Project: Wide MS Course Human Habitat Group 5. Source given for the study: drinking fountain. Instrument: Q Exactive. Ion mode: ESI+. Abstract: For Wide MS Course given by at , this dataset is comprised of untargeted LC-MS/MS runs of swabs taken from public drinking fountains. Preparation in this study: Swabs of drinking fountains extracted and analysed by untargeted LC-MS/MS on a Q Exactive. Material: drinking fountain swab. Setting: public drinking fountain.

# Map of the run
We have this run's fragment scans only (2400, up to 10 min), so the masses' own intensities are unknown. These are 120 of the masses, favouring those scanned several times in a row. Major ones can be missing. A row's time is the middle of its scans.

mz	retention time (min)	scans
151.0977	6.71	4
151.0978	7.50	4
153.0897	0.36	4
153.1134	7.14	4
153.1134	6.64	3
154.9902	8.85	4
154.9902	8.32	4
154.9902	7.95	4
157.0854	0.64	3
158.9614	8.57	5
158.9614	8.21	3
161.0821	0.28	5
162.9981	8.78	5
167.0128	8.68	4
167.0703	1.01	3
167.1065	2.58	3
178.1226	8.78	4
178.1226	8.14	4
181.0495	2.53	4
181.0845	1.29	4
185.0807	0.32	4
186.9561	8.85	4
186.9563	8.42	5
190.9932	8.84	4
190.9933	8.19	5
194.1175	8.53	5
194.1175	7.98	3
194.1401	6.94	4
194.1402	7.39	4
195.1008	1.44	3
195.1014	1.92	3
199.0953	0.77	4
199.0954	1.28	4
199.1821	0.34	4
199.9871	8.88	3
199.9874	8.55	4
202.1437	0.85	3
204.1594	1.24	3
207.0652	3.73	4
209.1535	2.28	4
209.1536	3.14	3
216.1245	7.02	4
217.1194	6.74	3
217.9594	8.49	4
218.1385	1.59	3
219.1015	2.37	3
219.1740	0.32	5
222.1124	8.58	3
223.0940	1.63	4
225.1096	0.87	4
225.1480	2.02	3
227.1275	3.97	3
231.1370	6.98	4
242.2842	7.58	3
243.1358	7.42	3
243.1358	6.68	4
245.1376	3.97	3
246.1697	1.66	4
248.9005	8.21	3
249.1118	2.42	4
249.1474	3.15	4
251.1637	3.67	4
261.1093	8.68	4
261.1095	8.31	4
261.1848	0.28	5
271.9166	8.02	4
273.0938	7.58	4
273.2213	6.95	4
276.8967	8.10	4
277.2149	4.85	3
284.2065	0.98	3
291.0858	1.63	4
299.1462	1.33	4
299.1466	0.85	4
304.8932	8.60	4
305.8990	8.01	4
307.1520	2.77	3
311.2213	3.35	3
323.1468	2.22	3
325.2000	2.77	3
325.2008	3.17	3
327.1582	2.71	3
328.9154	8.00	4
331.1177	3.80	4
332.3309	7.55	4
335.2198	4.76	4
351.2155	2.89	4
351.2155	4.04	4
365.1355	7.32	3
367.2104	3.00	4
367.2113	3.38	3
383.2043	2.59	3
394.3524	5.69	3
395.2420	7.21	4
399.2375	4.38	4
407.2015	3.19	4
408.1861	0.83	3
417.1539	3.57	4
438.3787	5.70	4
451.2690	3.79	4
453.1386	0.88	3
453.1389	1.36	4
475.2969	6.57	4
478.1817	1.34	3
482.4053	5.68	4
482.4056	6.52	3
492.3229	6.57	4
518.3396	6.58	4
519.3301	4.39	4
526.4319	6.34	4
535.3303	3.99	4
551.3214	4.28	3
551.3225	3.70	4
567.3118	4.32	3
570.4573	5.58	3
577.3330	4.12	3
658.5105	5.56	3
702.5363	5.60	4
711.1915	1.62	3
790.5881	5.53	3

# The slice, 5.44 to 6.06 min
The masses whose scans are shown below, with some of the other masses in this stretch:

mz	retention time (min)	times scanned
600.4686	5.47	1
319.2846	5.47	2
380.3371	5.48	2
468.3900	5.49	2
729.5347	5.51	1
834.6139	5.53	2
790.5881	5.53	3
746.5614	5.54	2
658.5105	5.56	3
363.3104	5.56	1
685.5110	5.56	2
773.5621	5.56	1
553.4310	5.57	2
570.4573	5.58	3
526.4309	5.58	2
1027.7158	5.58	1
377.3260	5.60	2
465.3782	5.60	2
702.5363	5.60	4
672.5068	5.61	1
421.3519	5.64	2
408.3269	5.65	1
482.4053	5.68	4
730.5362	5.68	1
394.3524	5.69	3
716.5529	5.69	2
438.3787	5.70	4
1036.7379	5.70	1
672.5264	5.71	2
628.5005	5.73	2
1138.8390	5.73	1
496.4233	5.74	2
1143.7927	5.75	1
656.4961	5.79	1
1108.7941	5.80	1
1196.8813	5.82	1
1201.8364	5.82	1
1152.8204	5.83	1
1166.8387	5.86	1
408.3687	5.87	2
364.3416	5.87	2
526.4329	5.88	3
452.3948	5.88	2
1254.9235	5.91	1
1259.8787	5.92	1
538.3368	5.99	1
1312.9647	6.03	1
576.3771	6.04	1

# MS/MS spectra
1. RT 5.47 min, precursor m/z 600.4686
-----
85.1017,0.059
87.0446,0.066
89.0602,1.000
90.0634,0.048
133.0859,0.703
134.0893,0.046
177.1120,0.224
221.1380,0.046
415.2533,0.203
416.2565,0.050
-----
[M+NH4]+ of C30H62O10; probably Polidocanol, CCCCCCCCCCCCOCCOCCOCCOCCOCCOCCOCCOCCOCCO or a near isomer. (p = 0.71). Class: Organooxygen compounds.
Peak formulas, by exact mass: 85.1017: C6H13+; 87.0446: C4H7O2+; 89.0602: C4H9O2+; 133.0859: C6H13O3+; 177.1120: C8H17O4+; 221.1380: C10H21O5+; 415.2533: C18H39O10+ loss of C12H27N

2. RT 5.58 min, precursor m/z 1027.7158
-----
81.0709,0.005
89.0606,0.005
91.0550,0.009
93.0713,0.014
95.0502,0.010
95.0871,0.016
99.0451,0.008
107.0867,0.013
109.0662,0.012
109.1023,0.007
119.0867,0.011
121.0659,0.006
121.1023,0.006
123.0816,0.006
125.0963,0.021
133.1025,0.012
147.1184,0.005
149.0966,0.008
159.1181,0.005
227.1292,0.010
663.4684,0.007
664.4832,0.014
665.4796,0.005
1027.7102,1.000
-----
Best ion formula, uncertain: C51H104NaO18+. This ion alone may not settle the call.

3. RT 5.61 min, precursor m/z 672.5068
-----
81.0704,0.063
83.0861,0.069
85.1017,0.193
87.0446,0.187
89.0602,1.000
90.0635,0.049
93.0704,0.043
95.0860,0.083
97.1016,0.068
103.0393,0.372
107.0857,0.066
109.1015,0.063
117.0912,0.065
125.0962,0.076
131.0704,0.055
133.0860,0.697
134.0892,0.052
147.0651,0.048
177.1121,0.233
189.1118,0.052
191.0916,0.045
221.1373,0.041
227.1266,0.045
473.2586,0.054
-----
Small ions: 133.0860 C6H13O3+, 131.0704 C6H11O3+, 117.0912 C6H13O2+, 109.1015 C8H13+, 107.0857 C8H11+, 103.0393 C4H7O3+, 97.1016 C7H13+, 95.0860 C7H11+, 89.0602 C4H9O2+, 87.0446 C4H7O2+, 85.1017 C6H13+, 83.0861 C6H11+, 81.0704 C6H9+. Formula candidates: C37H70NO9+, score 0.12. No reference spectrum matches.

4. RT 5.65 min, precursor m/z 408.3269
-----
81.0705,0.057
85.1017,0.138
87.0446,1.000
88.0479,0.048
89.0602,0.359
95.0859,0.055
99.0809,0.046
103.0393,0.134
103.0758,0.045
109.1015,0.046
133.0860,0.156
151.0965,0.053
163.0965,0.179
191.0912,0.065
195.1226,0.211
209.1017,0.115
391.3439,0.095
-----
Small ions: 133.0860 C6H13O3+, 103.0393 C4H7O3+, 95.0859 C7H11+, 89.0602 C4H9O2+, 87.0446 C4H7O2+, 85.1017 C6H13+, 81.0705 C6H9+. No confident formula. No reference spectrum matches.

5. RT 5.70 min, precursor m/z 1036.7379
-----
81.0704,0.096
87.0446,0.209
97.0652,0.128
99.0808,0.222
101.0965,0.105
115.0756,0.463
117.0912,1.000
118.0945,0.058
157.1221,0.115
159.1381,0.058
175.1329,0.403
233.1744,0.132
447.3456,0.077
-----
Small ions: 159.1381 C9H19O2+, 117.0912 C6H13O2+, 115.0756 C6H11O2+, 101.0965 C6H13O+, 99.0808 C6H11O+, 97.0652 C6H9O+, 87.0446 C4H7O2+, 81.0704 C6H9+. No confident formula. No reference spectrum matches.

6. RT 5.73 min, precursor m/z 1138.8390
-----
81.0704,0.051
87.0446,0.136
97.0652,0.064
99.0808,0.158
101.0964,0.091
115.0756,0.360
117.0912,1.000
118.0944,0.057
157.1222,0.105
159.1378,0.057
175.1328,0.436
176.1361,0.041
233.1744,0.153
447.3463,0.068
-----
[M+NH4]+ of C57H116O20; best candidate, uncertain: CC(O)COC(C)COC(C)COC(C)COC(C)COC(C)COC(C)COC(C)COC(C)COC(C)COC(C)COC(C)COC(C)COC(C)COC(C)COC(C)COC(C)COC(C)COC(C)CO. (p = 0.62).
Candidates for C57H116O20 [M+NH4]+, with the chance of each: CC(O)COC(C)COC(C)COC(C)COC(C)COC(C)COC(C)COC(C)COC(C)COC(C)COC(C)COC(C)COC(C)COC(C)COC(C)COC(C)COC(C)COC(C)COC(C)CO, p=62%; not listed, p=38%
Peak formulas, by exact mass: 81.0704: C6H9+; 87.0446: C4H7O2+; 97.0652: C6H9O+; 99.0808: C6H11O+; 101.0964: C6H13O+; 115.0756: C6H11O2+; 117.0912: C6H13O2+; 157.1222: C9H17O2+; 159.1378: C9H19O2+; 175.1328: C9H19O3+; 233.1744: C12H25O4+; 447.3463: C28H47O4+

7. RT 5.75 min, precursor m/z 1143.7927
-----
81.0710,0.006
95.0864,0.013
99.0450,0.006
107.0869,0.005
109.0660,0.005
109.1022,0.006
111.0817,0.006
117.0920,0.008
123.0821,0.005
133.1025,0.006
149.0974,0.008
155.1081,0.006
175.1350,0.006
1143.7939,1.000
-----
Appears at about the same time as scan 6, and the two masses fit one molecule, C57H116O20, as [M+NH4]+ there and [M+Na]+ here. The ion is then C57H116NaO20+.

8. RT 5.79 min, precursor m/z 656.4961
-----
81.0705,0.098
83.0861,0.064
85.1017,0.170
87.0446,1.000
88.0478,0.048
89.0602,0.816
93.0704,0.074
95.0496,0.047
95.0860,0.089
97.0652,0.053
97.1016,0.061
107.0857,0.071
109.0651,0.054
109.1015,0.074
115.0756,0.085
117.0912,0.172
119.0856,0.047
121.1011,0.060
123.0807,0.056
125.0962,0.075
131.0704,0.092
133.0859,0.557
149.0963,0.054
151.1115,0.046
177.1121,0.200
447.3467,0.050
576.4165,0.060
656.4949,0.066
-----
Small ions: 133.0859 C6H13O3+, 131.0704 C6H11O3+, 117.0912 C6H13O2+, 115.0756 C6H11O2+, 109.1015 C8H13+, 109.0651 C7H9O+, 107.0857 C8H11+, 97.1016 C7H13+, 97.0652 C6H9O+, 95.0860 C7H11+, 93.0704 C7H9+, 89.0602 C4H9O2+, 87.0446 C4H7O2+, 85.1017 C6H13+, 83.0861 C6H11+, 81.0705 C6H9+. No confident formula. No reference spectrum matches. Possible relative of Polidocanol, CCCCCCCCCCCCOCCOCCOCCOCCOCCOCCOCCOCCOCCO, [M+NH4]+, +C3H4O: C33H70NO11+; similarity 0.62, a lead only.

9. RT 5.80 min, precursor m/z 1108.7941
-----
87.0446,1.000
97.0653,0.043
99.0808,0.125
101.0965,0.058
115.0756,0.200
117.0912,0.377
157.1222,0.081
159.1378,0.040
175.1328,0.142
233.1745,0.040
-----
Small ions: 117.0912 C6H13O2+, 115.0756 C6H11O2+, 101.0965 C6H13O+, 99.0808 C6H11O+, 87.0446 C4H7O2+. No confident formula. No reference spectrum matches.

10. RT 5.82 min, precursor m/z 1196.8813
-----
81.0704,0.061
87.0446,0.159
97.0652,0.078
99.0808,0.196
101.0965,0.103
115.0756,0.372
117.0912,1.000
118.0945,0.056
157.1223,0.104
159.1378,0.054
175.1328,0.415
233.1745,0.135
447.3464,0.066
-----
[M+NH4]+ of C60H122O21; best candidate, uncertain: CC(O)COC(C)COC(C)COC(C)COC(C)COC(C)COC(C)COC(C)COC(C)COC(C)COC(C)COC(C)COC(C)COC(C)COC(C)COC(C)COC(C)COC(C)COC(C)COC(C)CO. (p = 0.66).
Candidates for C60H122O21 [M+NH4]+, with the chance of each: CC(O)COC(C)COC(C)COC(C)COC(C)COC(C)COC(C)COC(C)COC(C)COC(C)COC(C)COC(C)COC(C)COC(C)COC(C)COC(C)COC(C)COC(C)COC(C)COC(C)CO, p=66%; not listed, p=34%
Peak formulas, by exact mass: 81.0704: C6H9+; 87.0446: C4H7O2+; 97.0652: C6H9O+; 99.0808: C6H11O+; 101.0965: C6H13O+; 115.0756: C6H11O2+; 117.0912: C6H13O2+; 157.1223: C9H17O2+; 159.1378: C9H19O2+; 175.1328: C9H19O3+; 233.1745: C12H25O4+; 447.3464: C28H47O4+

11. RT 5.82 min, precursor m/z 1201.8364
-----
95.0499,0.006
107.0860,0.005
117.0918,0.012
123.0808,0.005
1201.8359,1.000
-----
Appears at about the same time as scan 10, and together they fit one molecule, C60H122O21, as [M+NH4]+ there and [M+Na]+ here. [M+Na]+ of C60H122O21; best candidate, uncertain: CC(O)COC(C)COC(C)COC(C)COC(C)COC(C)COC(C)COC(C)COC(C)COC(C)COC(C)COC(C)COC(C)COC(C)COC(C)COC(C)COC(C)COC(C)COC(C)COC(C)CO. This ion alone may not settle the call. (p = 0.60).
Peak formulas, by exact mass: 95.0499: C6H7O+; 107.0860: C8H11+; 117.0918: C6H13O2+; 1201.8359: C60H122NaO21+ (precursor)

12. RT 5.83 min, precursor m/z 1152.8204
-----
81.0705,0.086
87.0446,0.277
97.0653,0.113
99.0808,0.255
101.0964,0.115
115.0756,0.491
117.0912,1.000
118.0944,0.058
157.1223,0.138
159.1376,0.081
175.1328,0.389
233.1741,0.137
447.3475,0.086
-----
Small ions: 157.1223 C9H17O2+, 117.0912 C6H13O2+, 115.0756 C6H11O2+, 101.0964 C6H13O+, 99.0808 C6H11O+, 97.0653 C6H9O+, 87.0446 C4H7O2+, 81.0705 C6H9+. No confident formula. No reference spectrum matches.

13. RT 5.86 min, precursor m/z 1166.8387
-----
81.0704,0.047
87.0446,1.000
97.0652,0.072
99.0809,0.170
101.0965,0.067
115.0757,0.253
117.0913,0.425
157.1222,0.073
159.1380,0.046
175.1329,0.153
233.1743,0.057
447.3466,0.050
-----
Small ions: 157.1222 C9H17O2+, 117.0913 C6H13O2+, 115.0757 C6H11O2+, 101.0965 C6H13O+, 99.0809 C6H11O+, 97.0652 C6H9O+, 87.0446 C4H7O2+. No confident formula. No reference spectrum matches.

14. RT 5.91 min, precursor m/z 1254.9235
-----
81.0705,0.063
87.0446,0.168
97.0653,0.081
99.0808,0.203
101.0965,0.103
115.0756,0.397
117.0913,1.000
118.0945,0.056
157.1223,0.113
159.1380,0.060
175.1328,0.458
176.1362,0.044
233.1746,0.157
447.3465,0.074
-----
Likely CC(O)COC(C)COC(C)COC(C)COC(C)COC(C)COC(C)COC(C)COC(C)COC(C)COC(C)COC(C)COC(C)COC(C)COC(C)COC(C)COC(C)COC(C)COC(C)COC(C)COC(C)CO (C63H128O22, [M+NH4]+). (p = 0.76).
Candidates for C63H128O22 [M+NH4]+, with the chance of each: CC(O)COC(C)COC(C)COC(C)COC(C)COC(C)COC(C)COC(C)COC(C)COC(C)COC(C)COC(C)COC(C)COC(C)COC(C)COC(C)COC(C)COC(C)COC(C)COC(C)COC(C)CO, p=76%; not listed, p=24%
Peak formulas, by exact mass: 81.0705: C6H9+; 87.0446: C4H7O2+; 97.0653: C6H9O+; 99.0808: C6H11O+; 101.0965: C6H13O+; 115.0756: C6H11O2+; 117.0913: C6H13O2+; 157.1223: C9H17O2+; 159.1380: C9H19O2+; 175.1328: C9H19O3+; 233.1746: C12H25O4+; 447.3465: C28H47O4+

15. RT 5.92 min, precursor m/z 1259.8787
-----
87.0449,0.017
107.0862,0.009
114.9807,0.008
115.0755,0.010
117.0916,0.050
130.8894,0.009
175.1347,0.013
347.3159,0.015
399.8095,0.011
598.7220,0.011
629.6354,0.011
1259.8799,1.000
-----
Elutes with scan 14, and together they fit one molecule, C63H128O22, as [M+NH4]+ there and [M+Na]+ here. Likely CC(O)COC(C)COC(C)COC(C)COC(C)COC(C)COC(C)COC(C)COC(C)COC(C)COC(C)COC(C)COC(C)COC(C)COC(C)COC(C)COC(C)COC(C)COC(C)COC(C)COC(C)CO (C63H128O22, [M+Na]+). This ion alone may not settle the call. (p = 0.72).
Peak formulas, by exact mass: 87.0449: C4H7O2+; 107.0862: C8H11+; 115.0755: C6H11O2+; 117.0916: C6H13O2+; 347.3159: C20H43O4+; 1259.8799: C63H128NaO22+ (precursor)

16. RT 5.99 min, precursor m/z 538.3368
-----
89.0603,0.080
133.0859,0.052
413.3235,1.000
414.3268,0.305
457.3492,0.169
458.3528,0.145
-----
Small ions: 133.0859 C6H13O3+, 89.0603 C4H9O2+. No confident formula. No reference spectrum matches.

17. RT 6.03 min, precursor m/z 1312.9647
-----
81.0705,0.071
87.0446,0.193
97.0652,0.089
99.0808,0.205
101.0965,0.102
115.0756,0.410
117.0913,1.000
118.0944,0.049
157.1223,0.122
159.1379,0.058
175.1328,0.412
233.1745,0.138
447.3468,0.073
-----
[M+NH4]+ of C66H134O23; best candidate, uncertain: CC(O)COC(C)COC(C)COC(C)COC(C)COC(C)COC(C)COC(C)COC(C)COC(C)COC(C)COC(C)COC(C)COC(C)COC(C)COC(C)COC(C)COC(C)COC(C)COC(C)COC(C)COC(C)CO. (p = 0.64).
Candidates for C66H134O23 [M+NH4]+, with the chance of each: CC(O)COC(C)COC(C)COC(C)COC(C)COC(C)COC(C)COC(C)COC(C)COC(C)COC(C)COC(C)COC(C)COC(C)COC(C)COC(C)COC(C)COC(C)COC(C)COC(C)COC(C)COC(C)CO, p=64%; not listed, p=36%
Peak formulas, by exact mass: 81.0705: C6H9+; 87.0446: C4H7O2+; 97.0652: C6H9O+; 99.0808: C6H11O+; 101.0965: C6H13O+; 115.0756: C6H11O2+; 117.0913: C6H13O2+; 157.1223: C9H17O2+; 159.1379: C9H19O2+; 175.1328: C9H19O3+; 233.1745: C12H25O4+; 447.3468: C28H47O4+

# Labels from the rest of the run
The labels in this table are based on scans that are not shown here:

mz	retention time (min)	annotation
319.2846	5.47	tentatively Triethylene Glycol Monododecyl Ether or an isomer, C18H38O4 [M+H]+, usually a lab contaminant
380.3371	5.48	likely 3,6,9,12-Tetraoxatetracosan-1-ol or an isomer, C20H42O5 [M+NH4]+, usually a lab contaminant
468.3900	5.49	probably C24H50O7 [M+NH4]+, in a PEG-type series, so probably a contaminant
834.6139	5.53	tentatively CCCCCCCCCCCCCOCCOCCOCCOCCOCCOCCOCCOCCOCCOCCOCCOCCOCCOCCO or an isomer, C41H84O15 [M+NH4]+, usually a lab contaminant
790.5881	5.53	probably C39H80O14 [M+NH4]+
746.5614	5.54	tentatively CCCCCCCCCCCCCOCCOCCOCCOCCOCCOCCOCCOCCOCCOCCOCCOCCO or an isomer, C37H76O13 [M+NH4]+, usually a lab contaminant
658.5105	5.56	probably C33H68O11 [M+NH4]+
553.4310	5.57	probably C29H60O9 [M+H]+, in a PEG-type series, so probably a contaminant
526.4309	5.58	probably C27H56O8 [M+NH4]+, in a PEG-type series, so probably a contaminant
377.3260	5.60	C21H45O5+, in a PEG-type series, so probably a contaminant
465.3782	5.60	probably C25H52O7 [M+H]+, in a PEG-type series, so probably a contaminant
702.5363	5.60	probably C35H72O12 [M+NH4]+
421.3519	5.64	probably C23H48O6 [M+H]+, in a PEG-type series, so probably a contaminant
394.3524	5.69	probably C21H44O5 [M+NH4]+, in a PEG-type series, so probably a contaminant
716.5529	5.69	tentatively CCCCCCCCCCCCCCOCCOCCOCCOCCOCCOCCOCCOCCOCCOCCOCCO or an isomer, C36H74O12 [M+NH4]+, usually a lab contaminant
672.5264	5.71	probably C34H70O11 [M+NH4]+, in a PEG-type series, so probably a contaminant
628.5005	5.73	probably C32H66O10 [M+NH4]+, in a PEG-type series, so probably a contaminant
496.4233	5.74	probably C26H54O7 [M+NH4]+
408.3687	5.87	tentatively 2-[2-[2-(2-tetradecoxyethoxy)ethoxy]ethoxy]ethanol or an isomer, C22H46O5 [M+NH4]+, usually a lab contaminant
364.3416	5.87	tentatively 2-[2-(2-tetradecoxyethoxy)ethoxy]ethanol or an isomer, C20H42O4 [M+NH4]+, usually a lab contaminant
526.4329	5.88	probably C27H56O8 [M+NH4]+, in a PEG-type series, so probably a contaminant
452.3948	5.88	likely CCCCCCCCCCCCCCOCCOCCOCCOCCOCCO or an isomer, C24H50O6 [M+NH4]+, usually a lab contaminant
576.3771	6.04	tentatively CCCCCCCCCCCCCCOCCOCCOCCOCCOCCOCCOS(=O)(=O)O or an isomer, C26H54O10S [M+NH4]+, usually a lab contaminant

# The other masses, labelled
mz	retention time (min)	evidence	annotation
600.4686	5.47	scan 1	likely Polidocanol or an isomer, C30H62O10 [M+NH4]+, usually a lab contaminant
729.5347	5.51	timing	probably [M+H]+ of the molecule that gives 746.5614 (C37H76O13), usually a lab contaminant
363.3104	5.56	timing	probably [M+H]+ of the molecule that gives 380.3371 (likely 3,6,9,12-Tetraoxatetracosan-1-ol or an isomer), usually a lab contaminant
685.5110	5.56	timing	probably [M+H]+ of the molecule that gives 702.5363 (C35H72O12)
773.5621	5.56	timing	probably [M+H]+ of the molecule that gives 790.5881 (C39H80O14)
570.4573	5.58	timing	probably [M+NH4]+ of the molecule that gives 553.4310 (C29H60O9), in a PEG-type series, so probably a contaminant
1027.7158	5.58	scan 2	tentatively C51H104NaO18+
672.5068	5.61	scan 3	unassigned
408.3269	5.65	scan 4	unassigned
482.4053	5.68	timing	probably [M+NH4]+ of the molecule that gives 465.3782 (C25H52O7), in a PEG-type series, so probably a contaminant
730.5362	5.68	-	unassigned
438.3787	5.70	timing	probably [M+NH4]+ of the molecule that gives 421.3519 (C23H48O6), in a PEG-type series, so probably a contaminant
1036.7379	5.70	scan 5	unassigned
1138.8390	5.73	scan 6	tentatively CC(O)COC(C)COC(C)COC(C)COC(C)COC(C)COC(C)COC(C)COC(C)COC(C)COC(C)COC(C)COC(C)COC(C)COC(C)COC(C)COC(C)COC(C)COC(C)CO, C57H116O20 [M+NH4]+, usually a lab contaminant
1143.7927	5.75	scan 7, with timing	probably [M+Na]+ of the molecule that gives 1138.8390 (C57H116O20), usually a lab contaminant
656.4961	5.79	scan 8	unassigned
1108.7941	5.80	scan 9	unassigned
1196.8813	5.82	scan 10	tentatively CC(O)COC(C)COC(C)COC(C)COC(C)COC(C)COC(C)COC(C)COC(C)COC(C)COC(C)COC(C)COC(C)COC(C)COC(C)COC(C)COC(C)COC(C)COC(C)COC(C)CO, C60H122O21 [M+NH4]+, usually a lab contaminant
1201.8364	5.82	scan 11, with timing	probably [M+Na]+ of the molecule that gives 1196.8813 (C60H122O21), usually a lab contaminant
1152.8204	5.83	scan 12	unassigned
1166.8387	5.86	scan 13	unassigned
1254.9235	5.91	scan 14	likely CC(O)COC(C)COC(C)COC(C)COC(C)COC(C)COC(C)COC(C)COC(C)COC(C)COC(C)COC(C)COC(C)COC(C)COC(C)COC(C)COC(C)COC(C)COC(C)COC(C)COC(C)CO, C63H128O22 [M+NH4]+, usually a lab contaminant
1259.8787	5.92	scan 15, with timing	probably [M+Na]+ of the molecule that gives 1254.9235 (C63H128O22), usually a lab contaminant
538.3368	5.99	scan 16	unassigned
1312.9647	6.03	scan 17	tentatively CC(O)COC(C)COC(C)COC(C)COC(C)COC(C)COC(C)COC(C)COC(C)COC(C)COC(C)COC(C)COC(C)COC(C)COC(C)COC(C)COC(C)COC(C)COC(C)COC(C)COC(C)COC(C)CO, C66H134O23 [M+NH4]+, usually a lab contaminant

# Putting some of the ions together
- At 5.48 min, 2 masses probably come from one molecule, likely 3,6,9,12-Tetraoxatetracosan-1-ol or an isomer (C20H42O5), usually a lab contaminant: 380.3371 [M+NH4]+ and 363.3104 [M+H]+.
- At 5.53 min, 2 masses probably come from one molecule, C39H80O14: 790.5881 [M+NH4]+ and 773.5621 [M+H]+.
- At 5.54 min, 2 masses probably come from one molecule, tentatively CCCCCCCCCCCCCOCCOCCOCCOCCOCCOCCOCCOCCOCCOCCOCCOCCO or an isomer (C37H76O13), usually a lab contaminant: 746.5614 [M+NH4]+ and 729.5347 [M+H]+.
- At 5.57 min, 2 masses probably come from one molecule, C29H60O9, in a PEG-type series, so probably a contaminant: 553.4310 [M+H]+ and 570.4573 [M+NH4]+.
- At 5.60 min, 2 masses probably come from one molecule, C25H52O7, in a PEG-type series, so probably a contaminant: 465.3782 [M+H]+ and 482.4053 [M+NH4]+.
- At 5.60 min, 2 masses probably come from one molecule, C35H72O12: 702.5363 [M+NH4]+ and 685.5110 [M+H]+.
- At 5.64 min, 2 masses probably come from one molecule, C23H48O6, in a PEG-type series, so probably a contaminant: 421.3519 [M+H]+ and 438.3787 [M+NH4]+.
- At 5.73 min, 2 masses probably come from one molecule, tentatively CC(O)COC(C)COC(C)COC(C)COC(C)COC(C)COC(C)COC(C)COC(C)COC(C)COC(C)COC(C)COC(C)COC(C)COC(C)COC(C)COC(C)COC(C)COC(C)CO (C57H116O20), usually a lab contaminant: 1138.8390 [M+NH4]+ and 1143.7927 [M+Na]+.
- At 5.82 min, 2 masses probably come from one molecule, tentatively CC(O)COC(C)COC(C)COC(C)COC(C)COC(C)COC(C)COC(C)COC(C)COC(C)COC(C)COC(C)COC(C)COC(C)COC(C)COC(C)COC(C)COC(C)COC(C)COC(C)CO (C60H122O21), usually a lab contaminant: 1196.8813 [M+NH4]+ and 1201.8364 [M+Na]+.
- At 5.91 min, 2 masses probably come from one molecule, likely CC(O)COC(C)COC(C)COC(C)COC(C)COC(C)COC(C)COC(C)COC(C)COC(C)COC(C)COC(C)COC(C)COC(C)COC(C)COC(C)COC(C)COC(C)COC(C)COC(C)COC(C)CO (C63H128O22), usually a lab contaminant: 1254.9235 [M+NH4]+ and 1259.8787 [M+Na]+.